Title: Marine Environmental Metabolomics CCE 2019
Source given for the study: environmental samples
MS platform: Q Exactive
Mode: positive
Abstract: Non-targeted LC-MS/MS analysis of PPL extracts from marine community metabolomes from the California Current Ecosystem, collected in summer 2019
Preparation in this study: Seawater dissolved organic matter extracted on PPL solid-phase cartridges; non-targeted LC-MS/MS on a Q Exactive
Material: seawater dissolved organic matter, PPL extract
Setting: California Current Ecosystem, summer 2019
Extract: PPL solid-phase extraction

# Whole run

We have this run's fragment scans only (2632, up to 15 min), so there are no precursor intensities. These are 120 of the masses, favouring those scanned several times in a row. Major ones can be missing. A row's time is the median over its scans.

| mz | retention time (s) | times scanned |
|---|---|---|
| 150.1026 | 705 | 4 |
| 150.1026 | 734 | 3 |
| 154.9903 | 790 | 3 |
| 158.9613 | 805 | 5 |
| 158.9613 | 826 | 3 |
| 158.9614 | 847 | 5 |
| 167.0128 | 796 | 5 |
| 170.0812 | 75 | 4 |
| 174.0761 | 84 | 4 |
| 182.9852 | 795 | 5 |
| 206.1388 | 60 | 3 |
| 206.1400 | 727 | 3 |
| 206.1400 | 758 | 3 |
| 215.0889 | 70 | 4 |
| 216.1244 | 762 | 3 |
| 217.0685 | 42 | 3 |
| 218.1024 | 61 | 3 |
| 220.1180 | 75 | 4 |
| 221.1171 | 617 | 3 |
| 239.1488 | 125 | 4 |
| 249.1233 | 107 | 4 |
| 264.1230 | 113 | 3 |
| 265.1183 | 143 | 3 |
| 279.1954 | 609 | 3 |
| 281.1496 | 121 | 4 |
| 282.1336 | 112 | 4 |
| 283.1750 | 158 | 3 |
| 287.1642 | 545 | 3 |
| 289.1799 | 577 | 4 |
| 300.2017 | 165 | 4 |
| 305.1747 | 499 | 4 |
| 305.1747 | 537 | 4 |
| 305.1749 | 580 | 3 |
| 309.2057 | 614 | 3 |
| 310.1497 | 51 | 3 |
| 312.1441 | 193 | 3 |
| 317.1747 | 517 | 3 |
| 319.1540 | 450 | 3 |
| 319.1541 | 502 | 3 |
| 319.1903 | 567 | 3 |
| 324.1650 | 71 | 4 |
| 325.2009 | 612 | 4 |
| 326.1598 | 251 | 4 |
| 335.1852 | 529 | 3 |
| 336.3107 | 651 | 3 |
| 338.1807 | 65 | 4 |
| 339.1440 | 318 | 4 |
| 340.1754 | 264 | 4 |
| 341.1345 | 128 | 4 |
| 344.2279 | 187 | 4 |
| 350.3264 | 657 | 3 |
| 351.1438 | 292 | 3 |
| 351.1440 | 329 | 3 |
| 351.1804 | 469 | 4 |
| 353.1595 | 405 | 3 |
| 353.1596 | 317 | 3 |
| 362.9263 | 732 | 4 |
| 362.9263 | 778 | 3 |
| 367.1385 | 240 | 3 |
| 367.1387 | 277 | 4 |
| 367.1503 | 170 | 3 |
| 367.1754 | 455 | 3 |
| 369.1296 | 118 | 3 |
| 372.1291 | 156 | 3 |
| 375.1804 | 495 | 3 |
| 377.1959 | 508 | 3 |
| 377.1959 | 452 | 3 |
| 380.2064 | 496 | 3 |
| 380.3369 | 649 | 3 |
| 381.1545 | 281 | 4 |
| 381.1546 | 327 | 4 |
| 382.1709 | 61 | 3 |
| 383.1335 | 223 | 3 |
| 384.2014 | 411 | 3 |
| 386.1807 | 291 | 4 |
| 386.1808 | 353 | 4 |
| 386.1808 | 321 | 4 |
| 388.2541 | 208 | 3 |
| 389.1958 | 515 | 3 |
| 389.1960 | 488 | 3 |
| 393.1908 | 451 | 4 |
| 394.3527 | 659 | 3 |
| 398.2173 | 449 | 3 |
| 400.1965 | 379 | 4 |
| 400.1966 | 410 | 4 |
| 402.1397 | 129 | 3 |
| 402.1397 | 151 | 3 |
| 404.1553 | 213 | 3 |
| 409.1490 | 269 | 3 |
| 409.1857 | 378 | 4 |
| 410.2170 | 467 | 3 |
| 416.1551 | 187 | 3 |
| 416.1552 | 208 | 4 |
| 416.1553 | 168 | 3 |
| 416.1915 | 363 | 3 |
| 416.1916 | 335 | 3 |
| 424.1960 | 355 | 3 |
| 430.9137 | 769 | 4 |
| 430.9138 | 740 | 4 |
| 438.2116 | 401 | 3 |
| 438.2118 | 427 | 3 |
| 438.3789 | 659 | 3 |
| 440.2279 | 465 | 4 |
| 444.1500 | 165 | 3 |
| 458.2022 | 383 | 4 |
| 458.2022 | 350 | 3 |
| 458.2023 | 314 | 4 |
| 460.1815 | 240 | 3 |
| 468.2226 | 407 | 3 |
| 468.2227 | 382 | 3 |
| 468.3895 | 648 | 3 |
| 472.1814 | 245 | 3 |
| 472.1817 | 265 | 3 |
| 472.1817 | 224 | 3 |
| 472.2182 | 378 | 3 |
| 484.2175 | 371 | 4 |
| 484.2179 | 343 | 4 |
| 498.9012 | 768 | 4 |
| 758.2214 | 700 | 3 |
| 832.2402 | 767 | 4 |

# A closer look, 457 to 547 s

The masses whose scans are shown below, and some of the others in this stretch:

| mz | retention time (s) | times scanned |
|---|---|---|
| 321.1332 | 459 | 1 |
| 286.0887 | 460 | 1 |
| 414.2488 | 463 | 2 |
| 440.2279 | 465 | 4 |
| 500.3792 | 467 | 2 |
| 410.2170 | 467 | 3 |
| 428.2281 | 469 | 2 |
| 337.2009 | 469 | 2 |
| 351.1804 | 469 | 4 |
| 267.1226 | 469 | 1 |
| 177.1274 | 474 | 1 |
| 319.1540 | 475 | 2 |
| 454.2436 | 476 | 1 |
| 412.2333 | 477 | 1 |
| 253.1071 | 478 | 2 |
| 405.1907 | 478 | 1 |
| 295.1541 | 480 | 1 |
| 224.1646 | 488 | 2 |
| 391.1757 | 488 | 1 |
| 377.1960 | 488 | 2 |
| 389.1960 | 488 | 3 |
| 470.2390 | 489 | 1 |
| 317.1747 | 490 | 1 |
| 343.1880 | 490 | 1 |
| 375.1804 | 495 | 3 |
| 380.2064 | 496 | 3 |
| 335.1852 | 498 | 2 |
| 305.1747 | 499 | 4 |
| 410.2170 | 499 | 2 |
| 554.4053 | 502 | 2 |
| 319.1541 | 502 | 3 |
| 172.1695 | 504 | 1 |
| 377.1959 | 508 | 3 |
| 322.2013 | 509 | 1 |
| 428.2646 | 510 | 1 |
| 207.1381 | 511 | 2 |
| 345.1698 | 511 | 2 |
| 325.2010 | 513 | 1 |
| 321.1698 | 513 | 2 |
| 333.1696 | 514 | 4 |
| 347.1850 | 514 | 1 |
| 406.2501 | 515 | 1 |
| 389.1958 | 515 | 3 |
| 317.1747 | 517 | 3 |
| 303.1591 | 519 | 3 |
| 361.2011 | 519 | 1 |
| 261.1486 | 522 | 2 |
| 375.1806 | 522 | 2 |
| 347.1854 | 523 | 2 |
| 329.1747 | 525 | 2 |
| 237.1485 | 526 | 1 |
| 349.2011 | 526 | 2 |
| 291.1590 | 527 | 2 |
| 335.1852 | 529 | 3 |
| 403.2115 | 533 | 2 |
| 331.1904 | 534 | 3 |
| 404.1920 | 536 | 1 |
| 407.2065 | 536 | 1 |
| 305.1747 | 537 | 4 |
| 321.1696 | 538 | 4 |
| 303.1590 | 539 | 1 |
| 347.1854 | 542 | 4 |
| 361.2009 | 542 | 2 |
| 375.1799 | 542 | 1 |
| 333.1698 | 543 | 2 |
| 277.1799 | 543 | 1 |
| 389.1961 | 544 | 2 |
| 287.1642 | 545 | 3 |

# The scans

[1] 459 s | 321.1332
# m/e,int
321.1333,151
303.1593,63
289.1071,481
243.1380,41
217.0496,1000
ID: Likely formula C17H20O6 ([M+H]+, ion C17H21O6+).
Assigned peaks:
- 217.0496: C12H9O4+
- 243.1380: C16H19O2+ loss of CH2O4
- 321.1333: C17H21O6+ (precursor)

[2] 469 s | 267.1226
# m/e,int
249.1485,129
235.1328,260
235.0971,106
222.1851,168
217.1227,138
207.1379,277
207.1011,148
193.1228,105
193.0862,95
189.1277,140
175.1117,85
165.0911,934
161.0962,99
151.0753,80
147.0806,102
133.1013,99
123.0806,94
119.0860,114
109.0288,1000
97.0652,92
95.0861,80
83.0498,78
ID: Ion formula C14H19O5+; adduct and structure open.
Assigned peaks:
- 83.0498: C5H7O+
- 95.0861: C7H11+
- 97.0652: C6H9O+
- 109.0288: C6H5O2+
- 119.0860: C9H11+
- 123.0806: C8H11O+
- 133.1013: C10H13+
- 147.0806: C10H11O+
- 151.0753: C9H11O2+
- 161.0962: C11H13O+
- 165.0911: C10H13O2+
- 175.1117: C12H15O+ loss of C2H4O4
- 189.1277: C13H17O+ loss of CH2O4
- 193.0862: C11H13O3+ loss of C3H6O2
- 193.1228: C12H17O2+ loss of C2H2O3
- 235.0971: C13H15O4+ loss of CH4O

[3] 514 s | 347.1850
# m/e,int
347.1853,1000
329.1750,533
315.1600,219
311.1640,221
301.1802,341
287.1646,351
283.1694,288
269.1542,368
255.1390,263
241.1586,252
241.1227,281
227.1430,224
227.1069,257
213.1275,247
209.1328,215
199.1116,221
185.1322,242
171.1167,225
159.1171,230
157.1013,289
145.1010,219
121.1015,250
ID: Ion formula C20H27O5+; adduct and structure open.
Assigned peaks:
- 121.1015: C9H13+
- 157.1013: C12H13+
- 159.1171: C12H15+
- 171.1167: C13H15+
- 185.1322: C14H17+
- 199.1116: C14H15O+
- 209.1328: C16H17+
- 213.1275: C15H17O+
- 227.1069: C15H15O2+
- 227.1430: C16H19O+
- 241.1227: C16H17O2+
- 241.1586: C17H21O+
- 255.1390: C17H19O2+ loss of C3H8O3
- 269.1542: C18H21O2+ loss of C2H6O3
- 283.1694: C19H23O2+ loss of CH2O2 + H2O
- 287.1646: C18H23O3+ loss of C2H4O2
- 301.1802: C19H25O3+ loss of CH2O2
- 315.1600: C19H23O4+ loss of CH4O
- 329.1750: C20H25O4+ loss of H2O
- 347.1853: C20H27O5+ (precursor)

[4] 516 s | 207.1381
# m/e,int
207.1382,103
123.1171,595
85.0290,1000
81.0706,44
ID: Ion formula C13H19O2+; adduct and structure open.
Assigned peaks:
- 81.0706: C6H9+
- 85.0290: C4H5O2+
- 123.1171: C9H15+ loss of C4H4O2
- 207.1382: C13H19O2+ (precursor)

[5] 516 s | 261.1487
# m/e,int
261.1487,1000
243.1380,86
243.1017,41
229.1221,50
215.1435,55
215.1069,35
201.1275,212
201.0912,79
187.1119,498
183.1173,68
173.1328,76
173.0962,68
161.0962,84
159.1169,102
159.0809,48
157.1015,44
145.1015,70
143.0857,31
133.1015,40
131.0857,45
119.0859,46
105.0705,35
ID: Ion formula C16H21O3+; adduct and structure open.
Assigned peaks:
- 105.0705: C8H9+
- 119.0859: C9H11+
- 131.0857: C10H11+
- 133.1015: C10H13+
- 143.0857: C11H11+
- 157.1015: C12H13+
- 159.0809: C11H11O+
- 159.1169: C12H15+
- 161.0962: C11H13O+
- 173.1328: C13H17+ loss of C3H4O3
- 183.1173: C14H15+ loss of C2H6O3
- 187.1119: C13H15O+ loss of C3H6O2
- 201.0912: C13H13O2+ loss of C3H8O
- 201.1275: C14H17O+ loss of C2H4O2
- 215.1069: C14H15O2+ loss of C2H6O
- 215.1435: C15H19O+ loss of CH2O2
- 243.1380: C16H19O2+ loss of H2O
- 261.1487: C16H21O3+ (precursor)

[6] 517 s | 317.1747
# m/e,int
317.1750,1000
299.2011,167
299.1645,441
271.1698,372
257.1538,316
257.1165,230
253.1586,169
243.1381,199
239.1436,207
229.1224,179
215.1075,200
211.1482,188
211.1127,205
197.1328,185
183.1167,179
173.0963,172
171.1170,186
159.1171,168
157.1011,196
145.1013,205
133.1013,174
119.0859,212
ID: Ion formula C19H25O4+; adduct and structure open.
Assigned peaks:
- 119.0859: C9H11+
- 133.1013: C10H13+
- 157.1011: C12H13+
- 159.1171: C12H15+
- 171.1170: C13H15+
- 183.1167: C14H15+
- 197.1328: C15H17+
- 211.1127: C15H15O+
- 211.1482: C16H19+
- 215.1075: C14H15O2+
- 229.1224: C15H17O2+ loss of C4H8O2
- 239.1436: C17H19O+ loss of C2H6O3
- 243.1381: C16H19O2+ loss of C3H6O2
- 257.1538: C17H21O2+ loss of C2H4O2
- 271.1698: C18H23O2+ loss of CH2O2
- 299.1645: C19H23O3+ loss of H2O
- 317.1750: C19H25O4+ (precursor)

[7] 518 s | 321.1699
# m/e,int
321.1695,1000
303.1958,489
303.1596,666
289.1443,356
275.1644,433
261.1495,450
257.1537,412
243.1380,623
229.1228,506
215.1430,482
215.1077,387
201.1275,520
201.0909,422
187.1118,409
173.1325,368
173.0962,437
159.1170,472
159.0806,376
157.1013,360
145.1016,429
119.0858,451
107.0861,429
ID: Ion formula C18H25O5+; adduct and structure open.
Assigned peaks:
- 107.0861: C8H11+
- 119.0858: C9H11+
- 157.1013: C12H13+
- 159.0806: C11H11O+
- 159.1170: C12H15+
- 173.1325: C13H17+
- 187.1118: C13H15O+
- 201.0909: C13H13O2+
- 201.1275: C14H17O+
- 215.1077: C14H15O2+
- 215.1430: C15H19O+
- 229.1228: C15H17O2+ loss of C3H8O3
- 243.1380: C16H19O2+ loss of C2H6O3
- 257.1537: C17H21O2+ loss of CH2O2 + H2O
- 261.1495: C16H21O3+ loss of C2H4O2
- 275.1644: C17H23O3+ loss of CH2O2
- 289.1443: C17H21O4+ loss of CH4O
- 303.1596: C18H23O4+ loss of H2O
- 321.1695: C18H25O5+ (precursor)

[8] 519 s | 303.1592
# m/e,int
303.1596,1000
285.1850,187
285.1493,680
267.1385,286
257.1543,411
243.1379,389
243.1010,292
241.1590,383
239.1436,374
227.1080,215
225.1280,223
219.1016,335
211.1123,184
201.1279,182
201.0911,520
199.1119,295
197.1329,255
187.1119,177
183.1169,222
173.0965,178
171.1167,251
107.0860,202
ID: Ion formula C18H23O4+; adduct and structure open.
Assigned peaks:
- 107.0860: C8H11+
- 171.1167: C13H15+
- 183.1169: C14H15+
- 187.1119: C13H15O+
- 197.1329: C15H17+
- 199.1119: C14H15O+
- 201.0911: C13H13O2+
- 201.1279: C14H17O+
- 211.1123: C15H15O+ loss of C3H8O3
- 219.1016: C13H15O3+ loss of C5H8O
- 225.1280: C16H17O+ loss of C2H6O3
- 227.1080: C15H15O2+ loss of C3H8O2
- 239.1436: C17H19O+ loss of CH2O2 + H2O
- 241.1590: C17H21O+ loss of CH2O3
- 243.1379: C16H19O2+ loss of C2H4O2
- 257.1543: C17H21O2+ loss of CH2O2
- 267.1385: C18H19O2+ loss of 2 H2O
- 285.1493: C18H21O3+ loss of H2O
- 303.1596: C18H23O4+ (precursor)

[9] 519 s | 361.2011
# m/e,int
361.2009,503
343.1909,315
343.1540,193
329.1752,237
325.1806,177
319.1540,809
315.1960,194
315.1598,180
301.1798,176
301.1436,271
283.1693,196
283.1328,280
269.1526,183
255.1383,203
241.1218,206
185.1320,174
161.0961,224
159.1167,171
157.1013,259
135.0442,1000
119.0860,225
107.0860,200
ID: Ion formula C21H29O5+; adduct and structure open.
Assigned peaks:
- 107.0860: C8H11+
- 119.0860: C9H11+
- 135.0442: C8H7O2+
- 157.1013: C12H13+
- 159.1167: C12H15+
- 161.0961: C11H13O+
- 255.1383: C17H19O2+
- 283.1693: C19H23O2+ loss of C2H6O3
- 301.1436: C18H21O4+ loss of C3H8O
- 315.1598: C19H23O4+ loss of C2H6O
- 315.1960: C20H27O3+ loss of CH2O2
- 325.1806: C21H25O3+ loss of 2 H2O
- 329.1752: C20H25O4+ loss of CH4O
- 343.1909: C21H27O4+ loss of H2O
- 361.2009: C21H29O5+ (precursor)

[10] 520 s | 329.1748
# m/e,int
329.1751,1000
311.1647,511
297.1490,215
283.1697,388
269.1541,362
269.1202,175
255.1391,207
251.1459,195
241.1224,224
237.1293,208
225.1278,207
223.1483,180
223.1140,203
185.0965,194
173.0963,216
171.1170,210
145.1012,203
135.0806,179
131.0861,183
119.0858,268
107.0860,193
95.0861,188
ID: Ion formula C20H25O4+; adduct and structure open.
Assigned peaks:
- 95.0861: C7H11+
- 107.0860: C8H11+
- 119.0858: C9H11+
- 131.0861: C10H11+
- 135.0806: C9H11O+
- 171.1170: C13H15+
- 185.0965: C13H13O+
- 223.1483: C17H19+
- 225.1278: C16H17O+
- 241.1224: C16H17O2+ loss of C4H8O2
- 255.1391: C17H19O2+ loss of C3H6O2
- 269.1541: C18H21O2+ loss of C2H4O2
- 283.1697: C19H23O2+ loss of CH2O2
- 297.1490: C19H21O3+ loss of CH4O
- 311.1647: C20H23O3+ loss of H2O
- 329.1751: C20H25O4+ (precursor)

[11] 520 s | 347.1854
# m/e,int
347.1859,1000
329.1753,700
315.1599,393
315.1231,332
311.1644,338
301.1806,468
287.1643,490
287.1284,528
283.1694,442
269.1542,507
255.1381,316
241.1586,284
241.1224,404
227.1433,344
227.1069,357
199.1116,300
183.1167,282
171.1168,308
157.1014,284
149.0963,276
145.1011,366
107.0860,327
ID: Ion formula C20H27O5+; adduct and structure open.
Assigned peaks:
- 107.0860: C8H11+
- 149.0963: C10H13O+
- 157.1014: C12H13+
- 171.1168: C13H15+
- 183.1167: C14H15+
- 199.1116: C14H15O+
- 227.1069: C15H15O2+
- 227.1433: C16H19O+
- 241.1224: C16H17O2+
- 255.1381: C17H19O2+ loss of C3H8O3
- 269.1542: C18H21O2+ loss of C2H6O3
- 283.1694: C19H23O2+ loss of CH2O2 + H2O
- 287.1284: C17H19O4+ loss of C3H8O
- 287.1643: C18H23O3+ loss of C2H4O2
- 301.1806: C19H25O3+ loss of CH2O2
- 311.1644: C20H23O3+ loss of 2 H2O
- 315.1599: C19H23O4+ loss of CH4O
- 329.1753: C20H25O4+ loss of H2O
- 347.1859: C20H27O5+ (precursor)

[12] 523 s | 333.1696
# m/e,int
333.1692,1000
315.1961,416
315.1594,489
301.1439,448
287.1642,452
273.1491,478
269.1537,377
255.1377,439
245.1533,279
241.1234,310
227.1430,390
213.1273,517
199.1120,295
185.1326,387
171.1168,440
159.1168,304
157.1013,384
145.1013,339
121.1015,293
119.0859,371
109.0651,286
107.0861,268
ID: Ion formula C19H25O5+; adduct and structure open.
Assigned peaks:
- 107.0861: C8H11+
- 109.0651: C7H9O+
- 119.0859: C9H11+
- 121.1015: C9H13+
- 157.1013: C12H13+
- 159.1168: C12H15+
- 171.1168: C13H15+
- 185.1326: C14H17+
- 199.1120: C14H15O+
- 213.1273: C15H17O+
- 227.1430: C16H19O+
- 241.1234: C16H17O2+ loss of C3H8O3
- 269.1537: C18H21O2+ loss of CH2O2 + H2O
- 273.1491: C17H21O3+ loss of C2H4O2
- 287.1642: C18H23O3+ loss of CH2O2
- 301.1439: C18H21O4+ loss of CH4O
- 315.1594: C19H23O4+ loss of H2O
- 333.1692: C19H25O5+ (precursor)

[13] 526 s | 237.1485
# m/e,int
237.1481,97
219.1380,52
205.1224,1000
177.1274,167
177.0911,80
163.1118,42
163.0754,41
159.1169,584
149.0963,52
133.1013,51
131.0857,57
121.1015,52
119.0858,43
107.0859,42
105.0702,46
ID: Likely formula C14H20O3 ([M+H]+, ion C14H21O3+).
Assigned peaks:
- 105.0702: C8H9+
- 107.0859: C8H11+
- 119.0858: C9H11+
- 121.1015: C9H13+
- 131.0857: C10H11+
- 133.1013: C10H13+
- 149.0963: C10H13O+ loss of C4H8O2
- 159.1169: C12H15+ loss of C2H6O3
- 163.0754: C10H11O2+ loss of C4H10O
- 163.1118: C11H15O+ loss of C3H6O2
- 177.0911: C11H13O2+ loss of C3H8O
- 177.1274: C12H17O+ loss of C2H4O2
- 205.1224: C13H17O2+ loss of CH4O
- 219.1380: C14H19O2+ loss of H2O
- 237.1481: C14H21O3+ (precursor)

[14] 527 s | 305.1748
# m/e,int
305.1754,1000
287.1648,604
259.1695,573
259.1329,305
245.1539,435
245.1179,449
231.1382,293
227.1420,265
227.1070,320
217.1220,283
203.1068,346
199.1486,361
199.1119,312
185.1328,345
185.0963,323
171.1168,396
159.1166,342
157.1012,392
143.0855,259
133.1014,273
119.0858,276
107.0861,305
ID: Ion formula C18H25O4+; adduct and structure open.
Assigned peaks:
- 107.0861: C8H11+
- 119.0858: C9H11+
- 133.1014: C10H13+
- 143.0855: C11H11+
- 157.1012: C12H13+
- 159.1166: C12H15+
- 171.1168: C13H15+
- 185.0963: C13H13O+
- 185.1328: C14H17+
- 199.1119: C14H15O+
- 199.1486: C15H19+
- 203.1068: C13H15O2+
- 227.1070: C15H15O2+
- 231.1382: C15H19O2+ loss of C3H6O2
- 245.1179: C15H17O3+ loss of C3H8O
- 245.1539: C16H21O2+ loss of C2H4O2
- 259.1329: C16H19O3+ loss of C2H6O
- 259.1695: C17H23O2+ loss of CH2O2
- 287.1648: C18H23O3+ loss of H2O
- 305.1754: C18H25O4+ (precursor)

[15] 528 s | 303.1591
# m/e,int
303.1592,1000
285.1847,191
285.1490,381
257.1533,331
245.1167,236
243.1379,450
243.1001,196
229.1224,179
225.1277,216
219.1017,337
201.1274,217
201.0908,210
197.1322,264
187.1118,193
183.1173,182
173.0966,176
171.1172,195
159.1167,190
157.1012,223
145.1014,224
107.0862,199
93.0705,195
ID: Ion formula C18H23O4+; adduct and structure open.
Assigned peaks:
- 93.0705: C7H9+
- 107.0862: C8H11+
- 157.1012: C12H13+
- 159.1167: C12H15+
- 171.1172: C13H15+
- 183.1173: C14H15+
- 187.1118: C13H15O+
- 201.0908: C13H13O2+
- 201.1274: C14H17O+
- 219.1017: C13H15O3+ loss of C5H8O
- 225.1277: C16H17O+ loss of C2H6O3
- 229.1224: C15H17O2+ loss of C3H6O2
- 243.1379: C16H19O2+ loss of C2H4O2
- 285.1490: C18H21O3+ loss of H2O
- 303.1592: C18H23O4+ (precursor)

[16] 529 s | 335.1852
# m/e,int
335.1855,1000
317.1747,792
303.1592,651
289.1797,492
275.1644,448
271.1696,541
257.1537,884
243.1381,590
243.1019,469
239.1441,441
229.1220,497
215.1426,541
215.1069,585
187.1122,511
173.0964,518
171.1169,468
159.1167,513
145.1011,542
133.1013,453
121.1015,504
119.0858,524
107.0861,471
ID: Ion formula C19H27O5+; adduct and structure open.
Assigned peaks:
- 107.0861: C8H11+
- 119.0858: C9H11+
- 121.1015: C9H13+
- 133.1013: C10H13+
- 159.1167: C12H15+
- 171.1169: C13H15+
- 187.1122: C13H15O+
- 215.1069: C14H15O2+
- 239.1441: C17H19O+
- 243.1381: C16H19O2+ loss of C3H8O3
- 257.1537: C17H21O2+ loss of C2H6O3
- 271.1696: C18H23O2+ loss of CH2O2 + H2O
- 275.1644: C17H23O3+ loss of C2H4O2
- 335.1855: C19H27O5+ (precursor)

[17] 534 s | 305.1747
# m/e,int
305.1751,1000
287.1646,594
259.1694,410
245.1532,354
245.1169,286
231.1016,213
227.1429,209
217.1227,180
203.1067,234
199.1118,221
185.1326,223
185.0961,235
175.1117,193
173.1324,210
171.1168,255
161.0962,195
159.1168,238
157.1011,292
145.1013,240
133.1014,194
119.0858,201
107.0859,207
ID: Ion formula C18H25O4+; adduct and structure open.
Assigned peaks:
- 107.0859: C8H11+
- 119.0858: C9H11+
- 133.1014: C10H13+
- 157.1011: C12H13+
- 159.1168: C12H15+
- 161.0962: C11H13O+
- 171.1168: C13H15+
- 173.1324: C13H17+
- 175.1117: C12H15O+
- 185.0961: C13H13O+
- 185.1326: C14H17+
- 199.1118: C14H15O+
- 203.1067: C13H15O2+
- 217.1227: C14H17O2+ loss of C4H8O2
- 227.1429: C16H19O+ loss of C2H6O3
- 231.1016: C14H15O3+ loss of C4H10O
- 259.1694: C17H23O2+ loss of CH2O2
- 287.1646: C18H23O3+ loss of H2O
- 305.1751: C18H25O4+ (precursor)

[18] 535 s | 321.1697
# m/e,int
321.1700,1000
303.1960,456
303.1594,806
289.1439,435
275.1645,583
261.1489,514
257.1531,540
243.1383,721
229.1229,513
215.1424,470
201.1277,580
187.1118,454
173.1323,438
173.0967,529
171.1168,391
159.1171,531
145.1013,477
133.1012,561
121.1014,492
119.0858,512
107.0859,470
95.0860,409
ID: Likely formula C18H24O5 ([M+H]+, ion C18H25O5+).
Assigned peaks:
- 95.0860: C7H11+
- 107.0859: C8H11+
- 119.0858: C9H11+
- 121.1014: C9H13+
- 133.1012: C10H13+
- 159.1171: C12H15+
- 171.1168: C13H15+
- 173.1323: C13H17+
- 187.1118: C13H15O+
- 201.1277: C14H17O+
- 229.1229: C15H17O2+ loss of C3H8O3
- 243.1383: C16H19O2+ loss of C2H6O3
- 261.1489: C16H21O3+ loss of C2H4O2
- 275.1645: C17H23O3+ loss of CH2O2
- 289.1439: C17H21O4+ loss of CH4O
- 303.1594: C18H23O4+ loss of H2O
- 321.1700: C18H25O5+ (precursor)

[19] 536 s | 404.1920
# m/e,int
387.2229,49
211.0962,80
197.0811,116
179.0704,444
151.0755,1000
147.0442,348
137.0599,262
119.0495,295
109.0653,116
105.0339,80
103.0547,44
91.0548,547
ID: Likely formula C18H26O9 ([M+NH4]+, ion C18H30NO9+).
Assigned peaks:
- 91.0548: C7H7+
- 103.0547: C8H7+
- 105.0339: C7H5O+
- 109.0653: C7H9O+
- 119.0495: C8H7O+
- 137.0599: C8H9O2+
- 147.0442: C9H7O2+
- 151.0755: C9H11O2+
- 179.0704: C10H11O3+
- 197.0811: C10H13O4+

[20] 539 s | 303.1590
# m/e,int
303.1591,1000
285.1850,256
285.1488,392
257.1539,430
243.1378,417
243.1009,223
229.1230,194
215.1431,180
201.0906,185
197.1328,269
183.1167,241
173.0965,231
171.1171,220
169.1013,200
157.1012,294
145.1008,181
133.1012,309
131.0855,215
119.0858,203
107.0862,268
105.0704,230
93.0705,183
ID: Ion formula C18H23O4+; adduct and structure open.
Assigned peaks:
- 93.0705: C7H9+
- 105.0704: C8H9+
- 107.0862: C8H11+
- 119.0858: C9H11+
- 131.0855: C10H11+
- 133.1012: C10H13+
- 157.1012: C12H13+
- 169.1013: C13H13+
- 171.1171: C13H15+
- 183.1167: C14H15+
- 197.1328: C15H17+
- 215.1431: C15H19O+ loss of C3H4O3
- 229.1230: C15H17O2+ loss of C3H6O2
- 257.1539: C17H21O2+ loss of CH2O2
- 285.1488: C18H21O3+ loss of H2O
- 303.1591: C18H23O4+ (precursor)

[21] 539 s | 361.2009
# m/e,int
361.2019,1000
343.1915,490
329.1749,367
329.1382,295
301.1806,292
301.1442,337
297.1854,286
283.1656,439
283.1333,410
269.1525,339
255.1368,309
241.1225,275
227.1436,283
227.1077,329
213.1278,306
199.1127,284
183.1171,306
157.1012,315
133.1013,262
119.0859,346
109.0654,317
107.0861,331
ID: Ion formula C21H29O5+; adduct and structure open.
Assigned peaks:
- 107.0861: C8H11+
- 109.0654: C7H9O+
- 119.0859: C9H11+
- 133.1013: C10H13+
- 157.1012: C12H13+
- 183.1171: C14H15+
- 199.1127: C14H15O+
- 213.1278: C15H17O+
- 227.1077: C15H15O2+
- 227.1436: C16H19O+
- 241.1225: C16H17O2+
- 283.1333: C18H19O3+
- 297.1854: C20H25O2+ loss of CH2O2 + H2O
- 301.1442: C18H21O4+ loss of C3H8O
- 301.1806: C19H25O3+ loss of C2H4O2
- 329.1749: C20H25O4+ loss of CH4O
- 343.1915: C21H27O4+ loss of H2O
- 361.2019: C21H29O5+ (precursor)

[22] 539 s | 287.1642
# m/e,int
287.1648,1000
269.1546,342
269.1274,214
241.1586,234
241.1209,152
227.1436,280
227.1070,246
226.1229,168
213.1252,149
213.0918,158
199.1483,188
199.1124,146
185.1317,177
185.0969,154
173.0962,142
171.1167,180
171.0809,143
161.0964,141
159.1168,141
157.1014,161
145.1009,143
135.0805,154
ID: Ion formula C18H23O3+; adduct and structure open.
Assigned peaks:
- 135.0805: C9H11O+
- 157.1014: C12H13+
- 159.1168: C12H15+
- 161.0964: C11H13O+
- 171.0809: C12H11O+
- 171.1167: C13H15+
- 185.0969: C13H13O+
- 199.1124: C14H15O+ loss of C4H8O2
- 199.1483: C15H19+ loss of C3H4O3
- 213.0918: C14H13O2+ loss of C4H10O
- 227.1070: C15H15O2+ loss of C3H8O
- 227.1436: C16H19O+ loss of C2H4O2
- 269.1546: C18H21O2+ loss of H2O
- 287.1648: C18H23O3+ (precursor)

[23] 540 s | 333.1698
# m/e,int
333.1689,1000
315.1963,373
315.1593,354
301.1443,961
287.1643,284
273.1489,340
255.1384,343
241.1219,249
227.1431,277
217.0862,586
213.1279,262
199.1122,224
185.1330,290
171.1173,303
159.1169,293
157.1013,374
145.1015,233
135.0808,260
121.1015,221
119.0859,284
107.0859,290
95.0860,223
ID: Ion formula C19H25O5+; adduct and structure open.
Assigned peaks:
- 95.0860: C7H11+
- 107.0859: C8H11+
- 119.0859: C9H11+
- 121.1015: C9H13+
- 135.0808: C9H11O+
- 157.1013: C12H13+
- 159.1169: C12H15+
- 171.1173: C13H15+
- 185.1330: C14H17+
- 199.1122: C14H15O+
- 213.1279: C15H17O+
- 217.0862: C13H13O3+
- 227.1431: C16H19O+
- 255.1384: C17H19O2+ loss of C2H6O3
- 273.1489: C17H21O3+ loss of C2H4O2
- 287.1643: C18H23O3+ loss of CH2O2
- 301.1443: C18H21O4+ loss of CH4O
- 315.1593: C19H23O4+ loss of H2O
- 333.1689: C19H25O5+ (precursor)

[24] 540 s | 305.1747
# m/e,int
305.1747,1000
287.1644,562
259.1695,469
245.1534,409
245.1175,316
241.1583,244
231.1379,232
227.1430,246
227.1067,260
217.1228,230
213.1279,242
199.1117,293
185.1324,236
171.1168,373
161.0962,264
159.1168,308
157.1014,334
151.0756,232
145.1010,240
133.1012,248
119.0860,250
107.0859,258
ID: Ion formula C18H25O4+; adduct and structure open.
Assigned peaks:
- 107.0859: C8H11+
- 119.0860: C9H11+
- 133.1012: C10H13+
- 151.0756: C9H11O2+
- 157.1014: C12H13+
- 159.1168: C12H15+
- 161.0962: C11H13O+
- 171.1168: C13H15+
- 185.1324: C14H17+
- 199.1117: C14H15O+
- 213.1279: C15H17O+ loss of C3H8O3
- 217.1228: C14H17O2+ loss of C4H8O2
- 227.1067: C15H15O2+
- 227.1430: C16H19O+ loss of C2H6O3
- 231.1379: C15H19O2+ loss of C3H6O2
- 245.1175: C15H17O3+ loss of C3H8O
- 259.1695: C17H23O2+ loss of CH2O2
- 287.1644: C18H23O3+ loss of H2O
- 305.1747: C18H25O4+ (precursor)

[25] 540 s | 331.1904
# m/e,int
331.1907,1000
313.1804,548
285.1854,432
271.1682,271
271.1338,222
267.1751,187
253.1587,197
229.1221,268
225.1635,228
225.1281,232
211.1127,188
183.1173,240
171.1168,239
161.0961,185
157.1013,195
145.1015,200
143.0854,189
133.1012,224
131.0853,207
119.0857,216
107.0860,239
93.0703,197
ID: Ion formula C20H27O4+; adduct and structure open.
Assigned peaks:
- 93.0703: C7H9+
- 107.0860: C8H11+
- 119.0857: C9H11+
- 131.0853: C10H11+
- 133.1012: C10H13+
- 143.0854: C11H11+
- 157.1013: C12H13+
- 161.0961: C11H13O+
- 171.1168: C13H15+
- 183.1173: C14H15+
- 211.1127: C15H15O+
- 225.1281: C16H17O+
- 253.1587: C18H21O+ loss of C2H6O3
- 267.1751: C19H23O+ loss of CH2O2 + H2O
- 271.1338: C17H19O3+ loss of C3H8O
- 285.1854: C19H25O2+ loss of CH2O2
- 313.1804: C20H25O3+ loss of H2O
- 331.1907: C20H27O4+ (precursor)

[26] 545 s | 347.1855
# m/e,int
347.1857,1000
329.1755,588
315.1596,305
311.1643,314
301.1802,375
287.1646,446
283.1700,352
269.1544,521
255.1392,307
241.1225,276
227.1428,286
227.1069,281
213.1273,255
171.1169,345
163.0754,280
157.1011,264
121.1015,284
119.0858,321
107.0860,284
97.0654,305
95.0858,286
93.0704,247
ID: Ion formula C20H27O5+; adduct and structure open.
Assigned peaks:
- 93.0704: C7H9+
- 95.0858: C7H11+
- 97.0654: C6H9O+
- 107.0860: C8H11+
- 119.0858: C9H11+
- 121.1015: C9H13+
- 157.1011: C12H13+
- 163.0754: C10H11O2+
- 171.1169: C13H15+
- 213.1273: C15H17O+
- 227.1069: C15H15O2+
- 241.1225: C16H17O2+
- 255.1392: C17H19O2+ loss of C3H8O3
- 269.1544: C18H21O2+ loss of C2H6O3
- 283.1700: C19H23O2+ loss of CH2O2 + H2O
- 287.1646: C18H23O3+ loss of C2H4O2
- 301.1802: C19H25O3+ loss of CH2O2
- 311.1643: C20H23O3+ loss of 2 H2O
- 315.1596: C19H23O4+ loss of CH4O
- 329.1755: C20H25O4+ loss of H2O
- 347.1857: C20H27O5+ (precursor)

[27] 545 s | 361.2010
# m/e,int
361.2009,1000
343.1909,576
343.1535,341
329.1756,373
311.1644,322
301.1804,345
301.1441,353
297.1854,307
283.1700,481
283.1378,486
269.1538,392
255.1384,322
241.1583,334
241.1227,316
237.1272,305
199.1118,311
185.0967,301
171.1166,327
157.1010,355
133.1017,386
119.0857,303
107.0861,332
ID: Ion formula C21H29O5+; adduct and structure open.
Assigned peaks:
- 107.0861: C8H11+
- 119.0857: C9H11+
- 133.1017: C10H13+
- 157.1010: C12H13+
- 171.1166: C13H15+
- 185.0967: C13H13O+
- 199.1118: C14H15O+
- 241.1227: C16H17O2+
- 255.1384: C17H19O2+
- 269.1538: C18H21O2+ loss of C3H8O3
- 283.1700: C19H23O2+ loss of C2H6O3
- 297.1854: C20H25O2+ loss of CH2O2 + H2O
- 301.1441: C18H21O4+ loss of C3H8O
- 301.1804: C19H25O3+ loss of C2H4O2
- 311.1644: C20H23O3+
- 329.1756: C20H25O4+ loss of CH4O
- 343.1909: C21H27O4+ loss of H2O
- 361.2009: C21H29O5+ (precursor)

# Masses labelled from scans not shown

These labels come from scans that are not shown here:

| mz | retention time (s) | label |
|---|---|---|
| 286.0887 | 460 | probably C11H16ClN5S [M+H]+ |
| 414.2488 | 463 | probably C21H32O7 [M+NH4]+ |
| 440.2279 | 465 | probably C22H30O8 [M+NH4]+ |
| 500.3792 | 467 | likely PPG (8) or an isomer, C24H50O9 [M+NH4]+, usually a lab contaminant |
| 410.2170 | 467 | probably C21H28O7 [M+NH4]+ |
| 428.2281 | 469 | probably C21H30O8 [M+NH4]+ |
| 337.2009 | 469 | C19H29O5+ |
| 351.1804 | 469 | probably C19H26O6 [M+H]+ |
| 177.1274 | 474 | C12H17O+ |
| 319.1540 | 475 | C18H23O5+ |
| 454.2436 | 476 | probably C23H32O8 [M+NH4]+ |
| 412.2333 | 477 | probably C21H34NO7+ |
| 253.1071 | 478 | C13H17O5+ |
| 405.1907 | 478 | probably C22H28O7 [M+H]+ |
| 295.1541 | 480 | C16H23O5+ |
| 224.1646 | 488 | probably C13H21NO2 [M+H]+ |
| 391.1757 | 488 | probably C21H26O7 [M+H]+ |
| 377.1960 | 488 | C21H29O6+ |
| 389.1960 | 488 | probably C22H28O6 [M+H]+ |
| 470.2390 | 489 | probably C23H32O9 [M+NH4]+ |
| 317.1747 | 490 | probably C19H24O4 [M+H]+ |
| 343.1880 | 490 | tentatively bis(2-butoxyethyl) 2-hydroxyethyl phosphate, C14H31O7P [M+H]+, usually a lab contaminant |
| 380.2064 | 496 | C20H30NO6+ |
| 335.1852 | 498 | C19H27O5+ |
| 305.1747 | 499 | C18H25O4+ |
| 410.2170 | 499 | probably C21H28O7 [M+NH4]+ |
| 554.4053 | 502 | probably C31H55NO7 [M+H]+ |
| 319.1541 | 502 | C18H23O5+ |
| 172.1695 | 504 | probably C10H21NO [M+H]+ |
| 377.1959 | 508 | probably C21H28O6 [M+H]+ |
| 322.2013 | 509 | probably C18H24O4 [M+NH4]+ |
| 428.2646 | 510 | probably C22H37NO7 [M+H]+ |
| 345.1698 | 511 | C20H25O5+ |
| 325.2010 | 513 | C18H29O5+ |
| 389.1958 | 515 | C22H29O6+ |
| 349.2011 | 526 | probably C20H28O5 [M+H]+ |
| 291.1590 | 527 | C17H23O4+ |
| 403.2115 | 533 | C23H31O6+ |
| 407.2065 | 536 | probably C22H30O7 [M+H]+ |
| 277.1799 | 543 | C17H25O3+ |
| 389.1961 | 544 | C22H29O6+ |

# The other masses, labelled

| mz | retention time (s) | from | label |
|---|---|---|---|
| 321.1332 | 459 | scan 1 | probably C17H20O6 [M+H]+ |
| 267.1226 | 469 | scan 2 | C14H19O5+ |
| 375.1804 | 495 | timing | probably [M+H-H2O]+ of the molecule that gives 410.2170 (C21H28O7) |
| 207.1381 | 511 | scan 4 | C13H19O2+ |
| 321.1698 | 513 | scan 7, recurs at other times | C18H25O5+ (perhaps background, or a peak's tail) |
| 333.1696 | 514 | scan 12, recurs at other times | C19H25O5+ (perhaps background, or a peak's tail) |
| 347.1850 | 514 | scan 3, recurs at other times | C20H27O5+ (perhaps background, or a peak's tail) |
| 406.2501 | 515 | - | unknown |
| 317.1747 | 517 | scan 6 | C19H25O4+ |
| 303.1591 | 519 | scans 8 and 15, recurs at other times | C18H23O4+ (perhaps background, or a peak's tail) |
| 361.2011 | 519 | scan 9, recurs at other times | C21H29O5+ (perhaps background, or a peak's tail) |
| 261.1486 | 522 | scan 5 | C16H21O3+ |
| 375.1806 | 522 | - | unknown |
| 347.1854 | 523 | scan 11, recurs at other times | C20H27O5+ (perhaps background, or a peak's tail) |
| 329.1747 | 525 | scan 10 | C20H25O4+ |
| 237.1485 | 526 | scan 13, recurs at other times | probably C14H20O3 [M+H]+ (perhaps background, or a peak's tail) |
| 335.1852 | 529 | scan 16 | C19H27O5+ |
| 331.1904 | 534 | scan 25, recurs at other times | C20H27O4+ (perhaps background, or a peak's tail) |
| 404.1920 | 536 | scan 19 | probably C18H26O9 [M+NH4]+ |
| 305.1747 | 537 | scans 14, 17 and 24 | C18H25O4+ |
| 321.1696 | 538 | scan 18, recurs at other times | probably C18H24O5 [M+H]+ (perhaps background, or a peak's tail) |
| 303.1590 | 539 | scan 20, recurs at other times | C18H23O4+ (perhaps background, or a peak's tail) |
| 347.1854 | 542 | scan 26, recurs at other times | C20H27O5+ (perhaps background, or a peak's tail) |
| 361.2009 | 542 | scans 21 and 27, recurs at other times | C21H29O5+ (perhaps background, or a peak's tail) |
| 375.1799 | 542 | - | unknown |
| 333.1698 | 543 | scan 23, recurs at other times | C19H25O5+ (perhaps background, or a peak's tail) |
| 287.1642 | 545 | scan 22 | C18H23O3+ |

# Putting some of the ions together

- At 499 s, 2 masses probably come from one molecule, C21H28O7: 410.2170 [M+NH4]+ and 375.1804 [M+H-H2O]+.